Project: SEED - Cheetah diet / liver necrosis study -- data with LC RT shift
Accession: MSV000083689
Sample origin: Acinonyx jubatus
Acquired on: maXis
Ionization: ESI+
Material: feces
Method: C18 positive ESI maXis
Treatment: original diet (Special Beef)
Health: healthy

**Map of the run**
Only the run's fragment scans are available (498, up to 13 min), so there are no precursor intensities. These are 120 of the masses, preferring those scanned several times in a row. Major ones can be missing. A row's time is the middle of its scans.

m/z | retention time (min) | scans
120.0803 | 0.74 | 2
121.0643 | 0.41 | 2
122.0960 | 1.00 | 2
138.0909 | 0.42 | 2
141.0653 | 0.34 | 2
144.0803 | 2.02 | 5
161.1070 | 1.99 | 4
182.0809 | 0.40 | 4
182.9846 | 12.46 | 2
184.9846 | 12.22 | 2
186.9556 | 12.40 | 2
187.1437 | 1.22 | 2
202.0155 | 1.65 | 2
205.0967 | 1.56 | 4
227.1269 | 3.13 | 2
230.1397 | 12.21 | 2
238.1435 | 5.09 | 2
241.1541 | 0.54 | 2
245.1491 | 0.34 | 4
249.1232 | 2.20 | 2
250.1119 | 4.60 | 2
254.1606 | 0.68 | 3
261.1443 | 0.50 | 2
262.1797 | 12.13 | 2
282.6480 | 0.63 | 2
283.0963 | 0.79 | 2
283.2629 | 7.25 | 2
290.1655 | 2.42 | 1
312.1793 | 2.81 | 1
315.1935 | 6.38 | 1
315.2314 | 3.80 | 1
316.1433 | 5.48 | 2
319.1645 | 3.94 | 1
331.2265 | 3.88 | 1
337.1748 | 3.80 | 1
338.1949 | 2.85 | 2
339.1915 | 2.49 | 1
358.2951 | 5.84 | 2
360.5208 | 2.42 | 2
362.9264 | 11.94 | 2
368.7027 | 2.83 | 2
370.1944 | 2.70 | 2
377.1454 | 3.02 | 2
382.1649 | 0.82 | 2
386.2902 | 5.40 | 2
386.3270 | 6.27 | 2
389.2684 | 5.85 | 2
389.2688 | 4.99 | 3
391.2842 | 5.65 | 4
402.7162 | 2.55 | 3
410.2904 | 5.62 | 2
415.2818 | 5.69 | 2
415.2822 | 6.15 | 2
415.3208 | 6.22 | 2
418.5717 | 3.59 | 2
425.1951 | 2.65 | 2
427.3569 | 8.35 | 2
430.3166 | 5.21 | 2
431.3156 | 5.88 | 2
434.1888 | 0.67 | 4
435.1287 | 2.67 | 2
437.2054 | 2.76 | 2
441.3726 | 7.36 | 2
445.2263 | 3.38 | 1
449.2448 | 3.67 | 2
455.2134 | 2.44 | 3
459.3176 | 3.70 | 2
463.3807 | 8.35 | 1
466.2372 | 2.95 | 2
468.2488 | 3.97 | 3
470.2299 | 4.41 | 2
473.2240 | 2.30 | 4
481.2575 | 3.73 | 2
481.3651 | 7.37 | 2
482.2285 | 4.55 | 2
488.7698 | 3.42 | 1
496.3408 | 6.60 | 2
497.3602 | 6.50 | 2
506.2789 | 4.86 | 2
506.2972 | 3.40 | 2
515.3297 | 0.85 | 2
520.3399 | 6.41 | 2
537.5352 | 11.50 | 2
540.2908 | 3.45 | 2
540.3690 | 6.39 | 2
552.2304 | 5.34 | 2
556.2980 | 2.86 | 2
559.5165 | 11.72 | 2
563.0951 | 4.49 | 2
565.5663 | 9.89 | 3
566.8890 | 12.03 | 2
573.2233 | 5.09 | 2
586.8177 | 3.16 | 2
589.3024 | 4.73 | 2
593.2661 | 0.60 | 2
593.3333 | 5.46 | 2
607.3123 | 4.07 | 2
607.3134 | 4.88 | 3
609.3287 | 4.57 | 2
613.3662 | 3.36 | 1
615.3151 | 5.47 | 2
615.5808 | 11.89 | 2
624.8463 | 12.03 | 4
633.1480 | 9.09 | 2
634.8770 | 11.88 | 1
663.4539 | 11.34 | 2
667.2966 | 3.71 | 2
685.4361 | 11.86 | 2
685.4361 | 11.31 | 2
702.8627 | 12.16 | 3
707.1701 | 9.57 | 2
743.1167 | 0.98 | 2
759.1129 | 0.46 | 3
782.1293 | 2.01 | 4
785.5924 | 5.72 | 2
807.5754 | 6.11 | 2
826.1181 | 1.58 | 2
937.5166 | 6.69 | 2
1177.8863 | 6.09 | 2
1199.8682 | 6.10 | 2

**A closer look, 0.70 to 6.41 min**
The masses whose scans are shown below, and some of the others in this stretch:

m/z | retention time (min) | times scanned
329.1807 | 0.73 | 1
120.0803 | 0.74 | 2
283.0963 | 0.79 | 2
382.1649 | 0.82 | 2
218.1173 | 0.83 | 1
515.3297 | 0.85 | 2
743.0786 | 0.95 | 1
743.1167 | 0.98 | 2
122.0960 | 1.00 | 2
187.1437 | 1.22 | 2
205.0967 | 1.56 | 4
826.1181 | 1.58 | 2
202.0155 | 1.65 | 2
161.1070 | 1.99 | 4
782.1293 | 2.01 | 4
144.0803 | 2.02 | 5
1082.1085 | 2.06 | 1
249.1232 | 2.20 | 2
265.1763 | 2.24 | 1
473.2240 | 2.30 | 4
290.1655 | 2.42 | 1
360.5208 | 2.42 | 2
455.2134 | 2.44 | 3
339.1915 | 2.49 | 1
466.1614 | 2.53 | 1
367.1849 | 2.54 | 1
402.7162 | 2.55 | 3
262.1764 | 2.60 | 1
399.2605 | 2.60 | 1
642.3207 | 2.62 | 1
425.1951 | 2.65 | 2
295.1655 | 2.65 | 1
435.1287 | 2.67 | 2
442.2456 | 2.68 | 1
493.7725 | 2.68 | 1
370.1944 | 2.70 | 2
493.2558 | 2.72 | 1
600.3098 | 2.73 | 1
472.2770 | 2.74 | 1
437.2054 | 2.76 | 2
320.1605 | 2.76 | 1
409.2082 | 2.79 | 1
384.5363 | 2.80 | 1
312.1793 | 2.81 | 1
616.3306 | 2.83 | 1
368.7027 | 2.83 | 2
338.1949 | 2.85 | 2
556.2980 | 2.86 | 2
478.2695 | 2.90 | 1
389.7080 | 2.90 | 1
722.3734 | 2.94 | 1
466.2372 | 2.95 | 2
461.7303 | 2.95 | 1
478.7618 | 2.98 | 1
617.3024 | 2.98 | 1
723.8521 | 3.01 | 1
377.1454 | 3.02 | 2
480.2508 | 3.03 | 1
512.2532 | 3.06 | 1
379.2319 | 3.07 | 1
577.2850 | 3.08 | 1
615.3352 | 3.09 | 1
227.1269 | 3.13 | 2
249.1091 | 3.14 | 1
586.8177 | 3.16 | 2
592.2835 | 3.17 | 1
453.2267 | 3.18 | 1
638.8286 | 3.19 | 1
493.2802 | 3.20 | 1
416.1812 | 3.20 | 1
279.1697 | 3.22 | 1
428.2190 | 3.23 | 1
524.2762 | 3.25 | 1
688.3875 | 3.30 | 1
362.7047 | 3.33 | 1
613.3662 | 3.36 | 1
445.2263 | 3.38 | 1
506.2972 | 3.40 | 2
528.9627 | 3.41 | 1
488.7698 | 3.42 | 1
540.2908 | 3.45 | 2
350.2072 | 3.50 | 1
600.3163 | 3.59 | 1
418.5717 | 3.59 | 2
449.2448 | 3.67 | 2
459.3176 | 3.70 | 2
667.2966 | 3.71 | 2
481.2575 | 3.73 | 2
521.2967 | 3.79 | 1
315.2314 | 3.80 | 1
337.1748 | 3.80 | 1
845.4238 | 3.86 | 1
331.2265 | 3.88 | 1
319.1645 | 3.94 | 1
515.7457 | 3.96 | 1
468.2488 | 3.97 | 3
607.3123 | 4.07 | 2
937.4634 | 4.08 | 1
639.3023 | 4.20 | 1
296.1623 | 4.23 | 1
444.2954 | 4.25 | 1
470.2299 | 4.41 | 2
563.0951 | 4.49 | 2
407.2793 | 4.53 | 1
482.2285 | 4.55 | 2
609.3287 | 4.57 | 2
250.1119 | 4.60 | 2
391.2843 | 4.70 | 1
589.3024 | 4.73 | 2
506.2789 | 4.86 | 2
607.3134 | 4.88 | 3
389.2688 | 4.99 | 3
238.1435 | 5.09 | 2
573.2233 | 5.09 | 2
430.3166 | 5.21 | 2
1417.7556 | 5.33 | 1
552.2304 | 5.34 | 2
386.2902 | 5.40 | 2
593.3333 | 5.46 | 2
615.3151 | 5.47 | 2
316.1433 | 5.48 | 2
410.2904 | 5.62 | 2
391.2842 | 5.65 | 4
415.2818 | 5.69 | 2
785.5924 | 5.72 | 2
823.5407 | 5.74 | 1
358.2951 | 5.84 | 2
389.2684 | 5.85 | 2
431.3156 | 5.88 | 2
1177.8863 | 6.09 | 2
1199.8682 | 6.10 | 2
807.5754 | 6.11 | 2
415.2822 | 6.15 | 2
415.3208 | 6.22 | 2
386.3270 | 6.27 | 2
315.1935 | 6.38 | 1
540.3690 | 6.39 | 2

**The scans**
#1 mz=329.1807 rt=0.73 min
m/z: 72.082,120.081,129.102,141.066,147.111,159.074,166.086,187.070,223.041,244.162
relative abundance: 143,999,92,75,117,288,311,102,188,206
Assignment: Likely formula C14H24N4O5 ([M+H]+, ion C14H25N4O5+). Likely class: Polypeptides. A better scan would help confirm this.
Structure candidates for C14H24N4O5 [M+H]+, most likely first:
  CC(C)C(NC(=O)CNC(=O)C1CCCN1)C(=O)NCC(=O)O (in silico), p=18%
  not listed, p=82%
Peak formulas, by exact mass:
  72.082 = C4H10N+
  120.081 = C8H10N+
  129.102 = C6H13N2O+
  141.066 = C6H9N2O2+
  147.111 = C6H15N2O2+
  166.086 = C9H12NO2+
  187.070 = C7H11N2O4+

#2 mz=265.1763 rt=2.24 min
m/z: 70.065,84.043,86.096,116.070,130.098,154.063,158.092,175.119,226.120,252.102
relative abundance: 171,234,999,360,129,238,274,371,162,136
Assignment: Low-mass fragments fit 116.070 C5H10NO2+, 86.096 C5H12N+, 70.065 C4H8N+.

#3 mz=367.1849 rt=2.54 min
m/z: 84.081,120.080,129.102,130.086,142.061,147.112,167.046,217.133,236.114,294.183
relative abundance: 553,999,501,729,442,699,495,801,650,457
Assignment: Low-mass fragments fit 147.112 C6H15N2O2+, 142.061 C5H8N3O2+, 130.086 C6H12NO2+, 129.102 C6H13N2O+, 120.080 C8H10N+, 84.081 C5H10N+.

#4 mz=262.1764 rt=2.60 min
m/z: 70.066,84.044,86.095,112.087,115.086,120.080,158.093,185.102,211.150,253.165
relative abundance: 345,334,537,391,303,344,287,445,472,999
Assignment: Low-mass fragments fit 115.086 C5H11N2O+, 84.044 C4H6NO+.

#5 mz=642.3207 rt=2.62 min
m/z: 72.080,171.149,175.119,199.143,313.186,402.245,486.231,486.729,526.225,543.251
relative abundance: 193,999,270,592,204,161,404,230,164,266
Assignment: Low-mass fragments fit 72.080 C4H10N+.

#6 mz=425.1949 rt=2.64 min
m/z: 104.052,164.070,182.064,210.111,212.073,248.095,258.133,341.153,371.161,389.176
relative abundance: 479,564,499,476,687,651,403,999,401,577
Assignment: Mass differences fit 3 H2O to 371.161.

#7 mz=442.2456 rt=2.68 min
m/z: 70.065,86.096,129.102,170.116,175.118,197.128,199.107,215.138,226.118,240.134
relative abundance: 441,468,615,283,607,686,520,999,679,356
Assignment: Low-mass fragments fit 86.096 C5H12N+, 70.065 C4H8N+.

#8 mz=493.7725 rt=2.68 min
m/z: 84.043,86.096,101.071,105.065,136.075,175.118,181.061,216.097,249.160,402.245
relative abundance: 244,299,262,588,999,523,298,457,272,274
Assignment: Low-mass fragments fit 136.075 C8H10NO+, 105.065 C3H9N2O2+, 101.071 C4H9N2O+, 86.096 C5H12N+.

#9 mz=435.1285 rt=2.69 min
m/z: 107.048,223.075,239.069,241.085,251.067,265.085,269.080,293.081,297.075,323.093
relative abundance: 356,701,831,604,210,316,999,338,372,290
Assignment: Unassigned.

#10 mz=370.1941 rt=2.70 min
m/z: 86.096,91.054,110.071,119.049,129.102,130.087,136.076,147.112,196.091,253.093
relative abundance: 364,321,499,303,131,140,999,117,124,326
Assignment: Low-mass fragments fit 147.112 C6H15N2O2+, 136.076 C8H10NO+, 129.102 C6H13N2O+, 110.071 C5H8N3+, 91.054 C7H7+, 86.096 C5H12N+.

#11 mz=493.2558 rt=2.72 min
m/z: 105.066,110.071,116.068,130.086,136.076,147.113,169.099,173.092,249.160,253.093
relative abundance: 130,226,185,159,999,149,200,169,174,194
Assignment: Low-mass fragments fit 130.086 C6H12NO2+, 105.066 C3H9N2O2+.

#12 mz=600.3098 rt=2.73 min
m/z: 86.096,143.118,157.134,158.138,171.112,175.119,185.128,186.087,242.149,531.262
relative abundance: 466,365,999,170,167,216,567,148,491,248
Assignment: Tentative formulas, best first: C32H46N3O6S+, score 0.09. Low-mass fragments fit 157.134 C8H17N2O+, 143.118 C7H15N2O+, 86.096 C5H12N+.

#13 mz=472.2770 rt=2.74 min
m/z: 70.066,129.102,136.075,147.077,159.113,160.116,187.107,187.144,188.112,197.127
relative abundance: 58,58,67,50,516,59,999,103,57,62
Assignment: Ion formula probably C21H38N5O7+.
Peak formulas, by exact mass:
  70.066 = C4H8N+
  129.102 = C6H13N2O+
  136.075 = C8H10NO+
  147.077 = C5H11N2O3+
  159.113 = C7H15N2O2+
  187.107 = C8H15N2O3+
  187.144 = C9H19N2O2+
  197.127 = C10H17N2O2+

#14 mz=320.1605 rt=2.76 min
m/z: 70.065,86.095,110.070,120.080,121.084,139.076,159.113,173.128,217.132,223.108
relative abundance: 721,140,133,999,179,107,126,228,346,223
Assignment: [M+H]+ of C16H21N3O4; probably Pro-Phe-Gly, O=C(O)CNC(=O)C(Cc1ccccc1)NC(=O)C1CCCN1 or a near isomer. Likely class: Polypeptides.
Peak formulas, by exact mass:
  70.065 = C4H8N+
  86.095 = C5H12N+
  120.080 = C8H10N+
  159.113 = C7H15N2O2+
  173.128 = C8H17N2O2+
  223.108 = C11H15N2O3+

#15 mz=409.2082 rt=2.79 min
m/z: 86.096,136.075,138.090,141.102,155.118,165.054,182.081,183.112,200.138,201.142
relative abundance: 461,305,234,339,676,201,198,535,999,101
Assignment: Tentatively Asn-Leu-Tyr, CC(C)CC(NC(=O)C(N)CC(N)=O)C(=O)NC(Cc1ccc(O)cc1)C(=O)O or a related isomer (C19H28N4O6, [M+H]+). Likely class: Polypeptides.
Structure candidates for C19H28N4O6 [M+H]+, most likely first:
  Asn-Leu-Tyr, CC(C)CC(NC(=O)C(N)CC(N)=O)C(=O)NC(Cc1ccc(O)cc1)C(=O)O, p=42%
  Asn-Ile-Tyr, CCC(C)C(NC(=O)C(N)CC(N)=O)C(=O)NC(Cc1ccc(O)cc1)C(=O)O, p=10%
  not listed, p=48%
Peak formulas, by exact mass:
  86.096 = C5H12N+
  136.075 = C8H10NO+
  138.090 = C8H12NO+
  141.102 = C7H13N2O+
  155.118 = C8H15N2O+
  165.054 = C9H9O3+
  182.081 = C9H12NO3+
  183.112 = C9H15N2O2+
  200.138 = C9H18N3O2+

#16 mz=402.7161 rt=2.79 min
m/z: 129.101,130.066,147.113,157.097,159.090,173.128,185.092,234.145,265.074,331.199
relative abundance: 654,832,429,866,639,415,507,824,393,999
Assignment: Low-mass fragments fit 173.128 C8H17N2O2+, 157.097 C7H13N2O2+.

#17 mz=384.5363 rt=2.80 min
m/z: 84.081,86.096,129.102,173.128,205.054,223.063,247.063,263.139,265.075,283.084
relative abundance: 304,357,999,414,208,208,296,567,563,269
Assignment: Low-mass fragments fit 129.102 C6H13N2O+, 86.096 C5H12N+, 84.081 C5H10N+.

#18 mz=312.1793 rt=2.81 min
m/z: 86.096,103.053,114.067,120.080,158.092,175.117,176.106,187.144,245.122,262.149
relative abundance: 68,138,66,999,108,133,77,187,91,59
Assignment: Tentative formulas, best first: C16H26NO5+, score 0.11. Low-mass fragments fit 120.080 C8H10N+, 103.053 C8H7+, 86.096 C5H12N+.

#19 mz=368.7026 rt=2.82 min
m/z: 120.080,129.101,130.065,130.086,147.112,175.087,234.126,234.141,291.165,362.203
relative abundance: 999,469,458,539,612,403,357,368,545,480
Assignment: Low-mass fragments fit 147.112 C6H15N2O2+, 130.086 C6H12NO2+, 130.065 C9H8N+, 120.080 C8H10N+.

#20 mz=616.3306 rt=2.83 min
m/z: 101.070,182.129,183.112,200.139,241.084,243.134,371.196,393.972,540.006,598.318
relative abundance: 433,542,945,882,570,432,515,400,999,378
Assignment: Likely formula C26H45N7O10 ([M+H]+, ion C26H46N7O10+).
Structure candidates for C26H45N7O10 [M+H]+, most likely first:
  CC(C)CC(NC(=O)C(CCC(=O)O)NC(=O)C(CCC(N)=O)NC(=O)C(NC(=O)C(N)CCC(N)=O)C(C)C)C(=O)O (in silico), p=14%
  CCC(C)C(NC(=O)C(CCC(=O)O)NC(=O)C(CCC(N)=O)NC(=O)C(NC(=O)C(N)CCC(N)=O)C(C)C)C(=O)O (in silico), p=4%
  not listed, p=82%
Peak formulas, by exact mass:
  101.070 = C4H9N2O+
  183.112 = C9H15N2O2+
  200.139 = C9H18N3O2+
  598.318 = C26H44N7O9+

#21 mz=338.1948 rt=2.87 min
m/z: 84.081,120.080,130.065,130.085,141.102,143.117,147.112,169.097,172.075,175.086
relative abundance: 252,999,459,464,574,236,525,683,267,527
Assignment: Low-mass fragments fit 147.112 C6H15N2O2+, 143.117 C7H15N2O+, 130.065 C9H8N+, 120.080 C8H10N+, 84.081 C5H10N+.

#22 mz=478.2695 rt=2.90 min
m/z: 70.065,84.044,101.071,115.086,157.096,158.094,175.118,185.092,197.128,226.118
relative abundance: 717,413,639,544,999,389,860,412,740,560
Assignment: Ion formula probably C28H36N3O4+. This ion alone may not settle the call.
Peak formulas, by exact mass:
  70.065 = C4H8N+
  84.044 = C4H6NO+
  101.071 = C4H9N2O+
  115.086 = C5H11N2O+
  157.096 = C7H13N2O2+
  185.092 = C8H13N2O3+
  197.128 = C10H17N2O2+
  226.118 = C10H16N3O3+

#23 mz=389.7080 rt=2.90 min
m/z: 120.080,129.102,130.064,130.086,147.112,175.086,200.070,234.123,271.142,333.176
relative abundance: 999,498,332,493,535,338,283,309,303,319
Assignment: Low-mass fragments fit 147.112 C6H15N2O2+, 130.086 C6H12NO2+, 130.064 C9H8N+, 129.102 C6H13N2O+, 120.080 C8H10N+.

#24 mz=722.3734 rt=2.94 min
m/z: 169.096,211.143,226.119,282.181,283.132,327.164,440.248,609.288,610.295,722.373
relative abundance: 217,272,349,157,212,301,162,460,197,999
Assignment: Likely formula C33H51N7O11 ([M+H]+, ion C33H52N7O11+). Likely class: Polypeptides.
Peak formulas, by exact mass:
  169.096 = C8H13N2O2+
  211.143 = C11H19N2O2+
  226.119 = C10H16N3O3+
  282.181 = C14H24N3O3+
  283.132 = C18H19O3+
  722.373 = C33H52N7O11+ (precursor)

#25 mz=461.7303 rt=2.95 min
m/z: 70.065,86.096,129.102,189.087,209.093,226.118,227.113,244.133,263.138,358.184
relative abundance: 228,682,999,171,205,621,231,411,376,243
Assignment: Low-mass fragments fit 129.102 C6H13N2O+, 86.096 C5H12N+, 70.065 C4H8N+.

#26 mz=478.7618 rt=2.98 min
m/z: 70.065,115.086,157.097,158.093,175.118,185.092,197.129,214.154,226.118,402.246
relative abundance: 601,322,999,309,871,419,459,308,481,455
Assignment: Low-mass fragments fit 157.097 C7H13N2O2+, 115.086 C5H11N2O+, 70.065 C4H8N+.

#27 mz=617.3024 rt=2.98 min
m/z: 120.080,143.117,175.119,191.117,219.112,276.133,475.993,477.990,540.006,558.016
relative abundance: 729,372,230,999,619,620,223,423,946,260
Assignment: Low-mass fragments fit 120.080 C8H10N+.

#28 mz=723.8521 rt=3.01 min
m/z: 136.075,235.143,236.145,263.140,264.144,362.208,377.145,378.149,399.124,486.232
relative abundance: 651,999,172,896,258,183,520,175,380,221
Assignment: Low-mass fragments fit 136.075 C8H10NO+.

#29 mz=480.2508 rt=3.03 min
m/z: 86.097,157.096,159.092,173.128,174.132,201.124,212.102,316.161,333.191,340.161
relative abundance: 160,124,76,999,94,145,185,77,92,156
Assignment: Low-mass fragments fit 173.128 C8H17N2O2+, 159.092 C10H11N2+, 86.097 C5H12N+.

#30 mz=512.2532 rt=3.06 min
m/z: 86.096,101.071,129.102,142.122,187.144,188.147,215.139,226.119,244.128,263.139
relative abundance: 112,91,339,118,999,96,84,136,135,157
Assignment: Low-mass fragments fit 101.071 C4H9N2O+, 86.096 C5H12N+.

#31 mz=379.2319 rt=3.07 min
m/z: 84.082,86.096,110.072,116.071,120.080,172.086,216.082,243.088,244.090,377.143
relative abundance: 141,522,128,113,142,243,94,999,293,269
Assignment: Low-mass fragments fit 172.086 C10H10N3+, 120.080 C8H10N+, 116.071 C5H10NO2+, 86.096 C5H12N+.

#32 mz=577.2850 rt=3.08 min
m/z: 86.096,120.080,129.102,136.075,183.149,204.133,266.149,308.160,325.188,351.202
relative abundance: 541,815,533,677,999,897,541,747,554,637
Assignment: Low-mass fragments fit 129.102 C6H13N2O+, 120.080 C8H10N+, 86.096 C5H12N+.

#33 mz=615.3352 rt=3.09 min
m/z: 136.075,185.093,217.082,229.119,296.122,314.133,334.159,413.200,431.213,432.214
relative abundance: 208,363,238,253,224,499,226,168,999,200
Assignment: Likely formula C27H46N6O10 ([M+H]+, ion C27H47N6O10+). Likely class: Polypeptides.
Peak formulas, by exact mass:
  136.075 = C8H10NO+
  229.119 = C11H13N6+
  296.122 = C13H18N3O5+
  314.133 = C13H20N3O6+
  431.213 = C18H31N4O8+

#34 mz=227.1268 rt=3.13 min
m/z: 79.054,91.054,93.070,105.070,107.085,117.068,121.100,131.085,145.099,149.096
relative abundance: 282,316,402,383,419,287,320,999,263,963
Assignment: Level 2: 12-hydroxyjasmonic acid | C12H18O4 | [M+H]+ | O=C(O)CC1CCC(=O)C1CC=CCCO Isomers are not excluded. (Lipids and lipid-like molecules > Fatty Acyls).
Peak formulas, by exact mass:
  79.054 = C6H7+
  91.054 = C7H7+
  93.070 = C7H9+
  105.070 = C8H9+
  107.085 = C8H11+
  121.100 = C9H13+
  131.085 = C10H11+
  149.096 = C10H13O+

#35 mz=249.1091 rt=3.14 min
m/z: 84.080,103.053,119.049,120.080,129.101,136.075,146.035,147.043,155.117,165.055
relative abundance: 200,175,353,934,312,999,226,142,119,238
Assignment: Appears at about the same time as scan 34, and together they fit one molecule, C12H18O4, as [M+H]+ there and [M+Na]+ here. Without that clue: Low-mass fragments fit 120.080 C8H10N+, 84.080 C5H10N+.

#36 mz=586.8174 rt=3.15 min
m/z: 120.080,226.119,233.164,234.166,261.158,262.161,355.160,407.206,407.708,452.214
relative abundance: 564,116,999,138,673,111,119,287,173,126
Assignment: Low-mass fragments fit 120.080 C8H10N+.

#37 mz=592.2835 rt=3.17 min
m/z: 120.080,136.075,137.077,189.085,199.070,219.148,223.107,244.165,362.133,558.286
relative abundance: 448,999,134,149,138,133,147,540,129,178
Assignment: Low-mass fragments fit 120.080 C8H10N+.

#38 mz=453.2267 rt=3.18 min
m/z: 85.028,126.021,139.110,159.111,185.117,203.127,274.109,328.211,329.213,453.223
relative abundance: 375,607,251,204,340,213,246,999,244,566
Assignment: Likely formula C19H36N2O8S ([M+H]+, ion C19H37N2O8S+).
Structure candidates for C19H36N2O8S [M+H]+, most likely first:
  C[N+](C)(C)CC(CC(=O)[O-])OC(=O)CCCCCCCCC(=O)NCCS(=O)(=O)O (in silico), p=21%
  not listed, p=79%
Peak formulas, by exact mass:
  85.028 = C4H5O2+
  126.021 = C2H8NO3S+
  185.117 = C10H17O3+
  203.127 = C10H19O4+
  274.109 = C12H20NO4S+
  328.211 = C17H30NO5+
  453.223 = C19H37N2O8S+ (precursor)

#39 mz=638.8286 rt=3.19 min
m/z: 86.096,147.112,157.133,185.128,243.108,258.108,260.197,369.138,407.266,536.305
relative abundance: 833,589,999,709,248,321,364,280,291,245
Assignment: Low-mass fragments fit 147.112 C6H15N2O2+, 86.096 C5H12N+.

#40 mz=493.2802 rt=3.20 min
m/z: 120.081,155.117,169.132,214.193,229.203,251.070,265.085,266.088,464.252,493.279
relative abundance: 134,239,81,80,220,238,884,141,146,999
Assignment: Likely formula C28H36N4O4 ([M+H]+, ion C28H37N4O4+).
Structure candidates for C28H36N4O4 [M+H]+, most likely first:
  O=C1C2c3cc(ccc3OC2c2ccc(O)cc2)C2CC(O)=NCCCN1CCCCNCCCN2, p=27%
  O=C1CC2NCCCNCCCCN(CCCN1)C(=O)C=Cc1ccc(O)c(c1)Oc1ccc2cc1, p=15%
  O=C1CC2NCCCNCCCCN(CCCN1)C(=O)C1c3c(cccc32)OC1c1ccc(O)cc1, p=14%
  not listed, p=44%
Peak formulas, by exact mass:
  120.081 = C8H10N+
  155.117 = C8H15N2O+
  229.203 = C11H25N4O+
  251.070 = C16H11O3+
  265.085 = C17H13O3+
  464.252 = C27H34N3O4+
  493.279 = C28H37N4O4+ (precursor)

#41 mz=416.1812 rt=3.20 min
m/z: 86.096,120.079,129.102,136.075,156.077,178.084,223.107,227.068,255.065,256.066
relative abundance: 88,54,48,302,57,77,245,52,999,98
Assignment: Tentatively Ser-Tyr-Phe, NC(CO)C(=O)NC(Cc1ccc(O)cc1)C(=O)NC(Cc1ccccc1)C(=O)O or a related isomer (C21H25N3O6, [M+H]+).
Structure candidates for C21H25N3O6 [M+H]+, most likely first:
  Ser-Tyr-Phe, NC(CO)C(=O)NC(Cc1ccc(O)cc1)C(=O)NC(Cc1ccccc1)C(=O)O, p=49%
  not listed, p=51%
Peak formulas, by exact mass:
  86.096 = C5H12N+
  129.102 = C6H13N2O+
  136.075 = C8H10NO+
  156.077 = C6H10N3O2+
  223.107 = C11H15N2O3+
  255.065 = C15H11O4+

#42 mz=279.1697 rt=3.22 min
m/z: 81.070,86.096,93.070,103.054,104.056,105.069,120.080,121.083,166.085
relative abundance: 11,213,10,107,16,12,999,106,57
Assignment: Tentatively H-Phe-Leu-OH, CC(C)CC(NC(=O)C(N)Cc1ccccc1)C(=O)O or a related isomer (C15H22N2O3, [M+H]+). Likely class: Carboxylic acids and derivatives.
Peak formulas, by exact mass:
  86.096 = C5H12N+
  103.054 = C8H7+
  120.080 = C8H10N+
  166.085 = C9H12NO2+

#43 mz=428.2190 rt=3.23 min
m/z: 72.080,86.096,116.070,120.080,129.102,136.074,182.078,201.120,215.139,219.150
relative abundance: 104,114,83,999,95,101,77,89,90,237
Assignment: Tentatively Val-Phe-Tyr, CC(C)C(N)C(=O)NC(Cc1ccccc1)C(=O)NC(Cc1ccc(O)cc1)C(=O)O or a related isomer (C23H29N3O5, [M+H]+).
Peak formulas, by exact mass:
  72.080 = C4H10N+
  86.096 = C5H12N+
  116.070 = C5H10NO2+
  120.080 = C8H10N+
  129.102 = C6H13N2O+
  136.074 = C8H10NO+
  215.139 = C10H19N2O3+

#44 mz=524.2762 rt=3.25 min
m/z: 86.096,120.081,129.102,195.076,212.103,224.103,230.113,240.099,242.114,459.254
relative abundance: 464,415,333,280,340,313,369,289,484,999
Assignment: Low-mass fragments fit 129.102 C6H13N2O+, 120.081 C8H10N+, 86.096 C5H12N+.

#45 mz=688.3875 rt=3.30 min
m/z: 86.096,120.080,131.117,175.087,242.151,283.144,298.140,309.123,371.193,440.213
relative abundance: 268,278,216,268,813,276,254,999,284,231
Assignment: Ion formula probably C30H54N7O11+.
Peak formulas, by exact mass:
  86.096 = C5H12N+
  120.080 = C8H10N+
  131.117 = C6H15N2O+
  175.087 = C10H11N2O+
  283.144 = C17H19N2O2+
  309.123 = C18H17N2O3+

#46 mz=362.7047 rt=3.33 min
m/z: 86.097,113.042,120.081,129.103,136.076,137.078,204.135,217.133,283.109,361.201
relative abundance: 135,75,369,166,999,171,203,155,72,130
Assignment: Low-mass fragments fit 136.076 C8H10NO+, 120.081 C8H10N+, 86.097 C5H12N+.

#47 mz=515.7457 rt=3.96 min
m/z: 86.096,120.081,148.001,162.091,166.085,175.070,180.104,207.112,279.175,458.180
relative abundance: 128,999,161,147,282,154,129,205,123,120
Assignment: Low-mass fragments fit 120.081 C8H10N+, 86.096 C5H12N+.

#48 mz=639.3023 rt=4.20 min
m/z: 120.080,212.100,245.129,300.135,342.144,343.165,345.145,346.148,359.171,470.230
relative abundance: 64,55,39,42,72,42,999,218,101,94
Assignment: Likely formula C33H42N4O9 ([M+H]+, ion C33H43N4O9+). Likely class: Tetrapyrroles and derivatives. A better scan would help confirm this.
Peak formulas, by exact mass:
  120.080 = C8H10N+
  342.144 = C18H20N3O4+
  343.165 = C19H23N2O4+
  345.145 = C18H21N2O5+
  359.171 = C18H23N4O4+
  470.230 = C30H32NO4+

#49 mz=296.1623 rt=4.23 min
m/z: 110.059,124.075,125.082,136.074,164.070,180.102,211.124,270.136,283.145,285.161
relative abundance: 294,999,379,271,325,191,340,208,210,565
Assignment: Unassigned.

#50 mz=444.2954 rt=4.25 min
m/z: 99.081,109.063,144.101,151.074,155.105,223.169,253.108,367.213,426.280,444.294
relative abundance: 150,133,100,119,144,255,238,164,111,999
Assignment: Ion formula probably C23H42NO7+. A better scan would help confirm this.
Peak formulas, by exact mass:
  99.081 = C6H11O+
  109.063 = C7H9O+
  144.101 = C7H14NO2+
  151.074 = C9H11O2+
  155.105 = C9H15O2+
  223.169 = C14H23O2+
  444.294 = C23H42NO7+ (precursor)

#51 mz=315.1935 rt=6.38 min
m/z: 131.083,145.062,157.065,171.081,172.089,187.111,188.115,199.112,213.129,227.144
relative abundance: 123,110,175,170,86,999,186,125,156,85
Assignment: Ion formula probably C18H28NaO3+. This ion alone may not settle the call.
Peak formulas, by exact mass:
  145.062 = C8H10NaO+
  157.065 = C11H9O+
  171.081 = C12H11O+
  187.111 = C13H15O+

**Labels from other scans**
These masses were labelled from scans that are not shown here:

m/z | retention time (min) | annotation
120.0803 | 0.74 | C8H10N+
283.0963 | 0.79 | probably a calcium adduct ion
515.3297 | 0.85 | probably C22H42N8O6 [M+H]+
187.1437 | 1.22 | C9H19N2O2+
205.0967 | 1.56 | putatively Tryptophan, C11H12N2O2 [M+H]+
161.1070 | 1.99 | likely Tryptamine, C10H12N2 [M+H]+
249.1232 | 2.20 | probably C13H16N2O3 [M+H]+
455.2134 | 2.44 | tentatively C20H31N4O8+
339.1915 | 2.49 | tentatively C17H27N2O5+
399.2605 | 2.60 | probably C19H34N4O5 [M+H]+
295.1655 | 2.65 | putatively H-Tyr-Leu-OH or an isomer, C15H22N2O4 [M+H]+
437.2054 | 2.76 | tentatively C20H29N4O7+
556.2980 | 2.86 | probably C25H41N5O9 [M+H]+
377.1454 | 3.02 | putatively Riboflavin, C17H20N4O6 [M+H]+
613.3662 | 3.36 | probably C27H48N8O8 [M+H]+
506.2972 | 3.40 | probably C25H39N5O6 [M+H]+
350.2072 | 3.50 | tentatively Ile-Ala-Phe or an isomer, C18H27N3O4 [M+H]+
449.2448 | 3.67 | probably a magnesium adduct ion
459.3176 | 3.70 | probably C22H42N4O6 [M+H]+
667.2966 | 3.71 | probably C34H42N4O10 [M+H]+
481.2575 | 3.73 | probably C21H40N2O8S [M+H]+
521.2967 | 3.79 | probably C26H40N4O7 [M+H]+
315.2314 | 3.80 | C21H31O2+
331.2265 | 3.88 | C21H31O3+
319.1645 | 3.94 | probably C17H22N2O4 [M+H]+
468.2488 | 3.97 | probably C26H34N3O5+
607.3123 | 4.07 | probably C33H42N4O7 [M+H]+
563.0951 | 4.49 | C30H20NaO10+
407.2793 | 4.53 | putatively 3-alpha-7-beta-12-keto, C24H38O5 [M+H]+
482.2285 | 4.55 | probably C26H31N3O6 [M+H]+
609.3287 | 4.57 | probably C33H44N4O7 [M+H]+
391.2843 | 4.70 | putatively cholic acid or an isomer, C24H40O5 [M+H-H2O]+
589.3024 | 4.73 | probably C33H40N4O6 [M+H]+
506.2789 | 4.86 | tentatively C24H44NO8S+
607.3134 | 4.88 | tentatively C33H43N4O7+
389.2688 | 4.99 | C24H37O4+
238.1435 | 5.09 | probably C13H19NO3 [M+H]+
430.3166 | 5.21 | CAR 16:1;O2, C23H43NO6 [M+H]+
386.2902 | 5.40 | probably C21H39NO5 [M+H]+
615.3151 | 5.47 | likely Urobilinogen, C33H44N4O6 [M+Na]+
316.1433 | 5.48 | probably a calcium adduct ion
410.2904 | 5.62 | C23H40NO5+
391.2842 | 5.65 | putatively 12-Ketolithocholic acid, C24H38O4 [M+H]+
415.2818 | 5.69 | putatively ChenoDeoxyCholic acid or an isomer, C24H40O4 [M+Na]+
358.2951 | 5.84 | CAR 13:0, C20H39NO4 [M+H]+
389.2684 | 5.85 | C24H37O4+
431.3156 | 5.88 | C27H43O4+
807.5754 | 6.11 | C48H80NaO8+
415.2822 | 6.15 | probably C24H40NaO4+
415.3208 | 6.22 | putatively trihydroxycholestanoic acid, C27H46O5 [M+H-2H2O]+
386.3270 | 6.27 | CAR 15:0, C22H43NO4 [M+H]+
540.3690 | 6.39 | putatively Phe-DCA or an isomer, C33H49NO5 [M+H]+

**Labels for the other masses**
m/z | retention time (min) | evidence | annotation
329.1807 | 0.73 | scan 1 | probably C14H24N4O5 [M+H]+
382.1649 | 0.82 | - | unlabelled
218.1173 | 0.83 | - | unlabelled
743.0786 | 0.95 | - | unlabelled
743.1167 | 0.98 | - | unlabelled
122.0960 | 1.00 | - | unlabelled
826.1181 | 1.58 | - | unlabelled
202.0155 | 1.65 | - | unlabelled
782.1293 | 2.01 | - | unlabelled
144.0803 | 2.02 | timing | probably [M+H-NH3]+ of the molecule that gives 161.1070 (likely Tryptamine)
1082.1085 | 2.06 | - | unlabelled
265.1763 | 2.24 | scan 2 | unlabelled
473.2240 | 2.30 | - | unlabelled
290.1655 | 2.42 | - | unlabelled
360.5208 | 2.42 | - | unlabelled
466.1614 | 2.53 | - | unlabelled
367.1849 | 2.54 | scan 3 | unlabelled
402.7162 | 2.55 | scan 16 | unlabelled
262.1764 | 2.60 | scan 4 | unlabelled
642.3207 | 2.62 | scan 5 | unlabelled
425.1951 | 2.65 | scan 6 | unlabelled
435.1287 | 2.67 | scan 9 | unlabelled
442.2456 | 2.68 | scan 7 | unlabelled
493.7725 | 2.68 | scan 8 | unlabelled
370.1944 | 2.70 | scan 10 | unlabelled
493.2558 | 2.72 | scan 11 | unlabelled
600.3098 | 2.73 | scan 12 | unlabelled
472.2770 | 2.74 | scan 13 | tentatively C21H38N5O7+
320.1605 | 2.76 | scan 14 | likely Pro-Phe-Gly or an isomer, C16H21N3O4 [M+H]+
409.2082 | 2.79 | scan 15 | tentatively Asn-Leu-Tyr or an isomer, C19H28N4O6 [M+H]+
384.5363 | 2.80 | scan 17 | unlabelled
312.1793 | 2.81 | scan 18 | unlabelled
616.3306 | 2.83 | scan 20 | probably C26H45N7O10 [M+H]+
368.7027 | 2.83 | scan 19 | unlabelled
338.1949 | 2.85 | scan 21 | unlabelled
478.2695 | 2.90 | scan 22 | tentatively C28H36N3O4+
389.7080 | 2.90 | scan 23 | unlabelled
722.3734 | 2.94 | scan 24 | probably C33H51N7O11 [M+H]+
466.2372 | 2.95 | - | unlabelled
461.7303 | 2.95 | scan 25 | unlabelled
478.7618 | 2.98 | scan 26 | unlabelled
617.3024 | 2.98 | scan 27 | unlabelled
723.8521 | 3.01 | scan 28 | unlabelled
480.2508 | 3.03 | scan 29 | unlabelled
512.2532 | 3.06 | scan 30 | unlabelled
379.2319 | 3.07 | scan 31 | unlabelled
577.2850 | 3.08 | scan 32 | unlabelled
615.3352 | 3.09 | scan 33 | probably C27H46N6O10 [M+H]+
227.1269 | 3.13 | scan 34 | putatively 12-hydroxyjasmonic acid, C12H18O4 [M+H]+
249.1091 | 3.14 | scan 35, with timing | probably [M+Na]+ of the molecule that gives 227.1269 (putatively 12-hydroxyjasmonic acid)
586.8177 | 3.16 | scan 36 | unlabelled
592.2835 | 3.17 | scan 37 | unlabelled
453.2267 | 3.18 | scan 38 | probably C19H36N2O8S [M+H]+
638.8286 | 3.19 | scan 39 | unlabelled
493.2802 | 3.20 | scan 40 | probably C28H36N4O4 [M+H]+
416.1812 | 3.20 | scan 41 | tentatively Ser-Tyr-Phe or an isomer, C21H25N3O6 [M+H]+
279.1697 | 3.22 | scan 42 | tentatively H-Phe-Leu-OH or an isomer, C15H22N2O3 [M+H]+
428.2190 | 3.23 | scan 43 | tentatively Val-Phe-Tyr or an isomer, C23H29N3O5 [M+H]+
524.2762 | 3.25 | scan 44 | unlabelled
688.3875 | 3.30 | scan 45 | tentatively C30H54N7O11+
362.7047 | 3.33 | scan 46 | unlabelled
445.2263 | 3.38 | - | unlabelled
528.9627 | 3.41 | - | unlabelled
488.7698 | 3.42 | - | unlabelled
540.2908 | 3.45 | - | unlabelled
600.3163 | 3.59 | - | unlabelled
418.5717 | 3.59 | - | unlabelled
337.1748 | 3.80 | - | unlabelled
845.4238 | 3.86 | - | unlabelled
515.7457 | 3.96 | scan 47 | unlabelled
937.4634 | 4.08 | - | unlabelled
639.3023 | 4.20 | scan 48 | probably C33H42N4O9 [M+H]+
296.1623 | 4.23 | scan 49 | unlabelled
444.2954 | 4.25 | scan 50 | tentatively C23H42NO7+
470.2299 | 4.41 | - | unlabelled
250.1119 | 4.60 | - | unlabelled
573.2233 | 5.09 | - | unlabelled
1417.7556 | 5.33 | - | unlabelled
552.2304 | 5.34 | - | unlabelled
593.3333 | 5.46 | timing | probably [M+H]+ of the molecule that gives 615.3151 (likely Urobilinogen)
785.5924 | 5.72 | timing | probably [2M+H]+ of the molecule that gives 415.2818 (putatively ChenoDeoxyCholic acid or an isomer)
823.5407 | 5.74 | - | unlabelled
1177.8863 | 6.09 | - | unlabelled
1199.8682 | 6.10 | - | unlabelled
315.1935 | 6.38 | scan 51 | tentatively C18H28NaO3+

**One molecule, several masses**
- At 1.99 min, 2 masses probably come from one molecule, likely Tryptamine (C10H12N2): 161.1070 [M+H]+ and 144.0803 [M+H-NH3]+.
- At 3.13 min, 2 masses probably come from one molecule, putatively 12-hydroxyjasmonic acid (C12H18O4): 227.1269 [M+H]+ and 249.1091 [M+Na]+.
- At 5.47 min, 2 masses probably come from one molecule, likely Urobilinogen (C33H44N4O6): 615.3151 [M+Na]+ and 593.3333 [M+H]+.
- At 5.69 min, 2 masses probably come from one molecule, putatively ChenoDeoxyCholic acid or an isomer (C24H40O4): 415.2818 [M+Na]+ and 785.5924 [2M+H]+.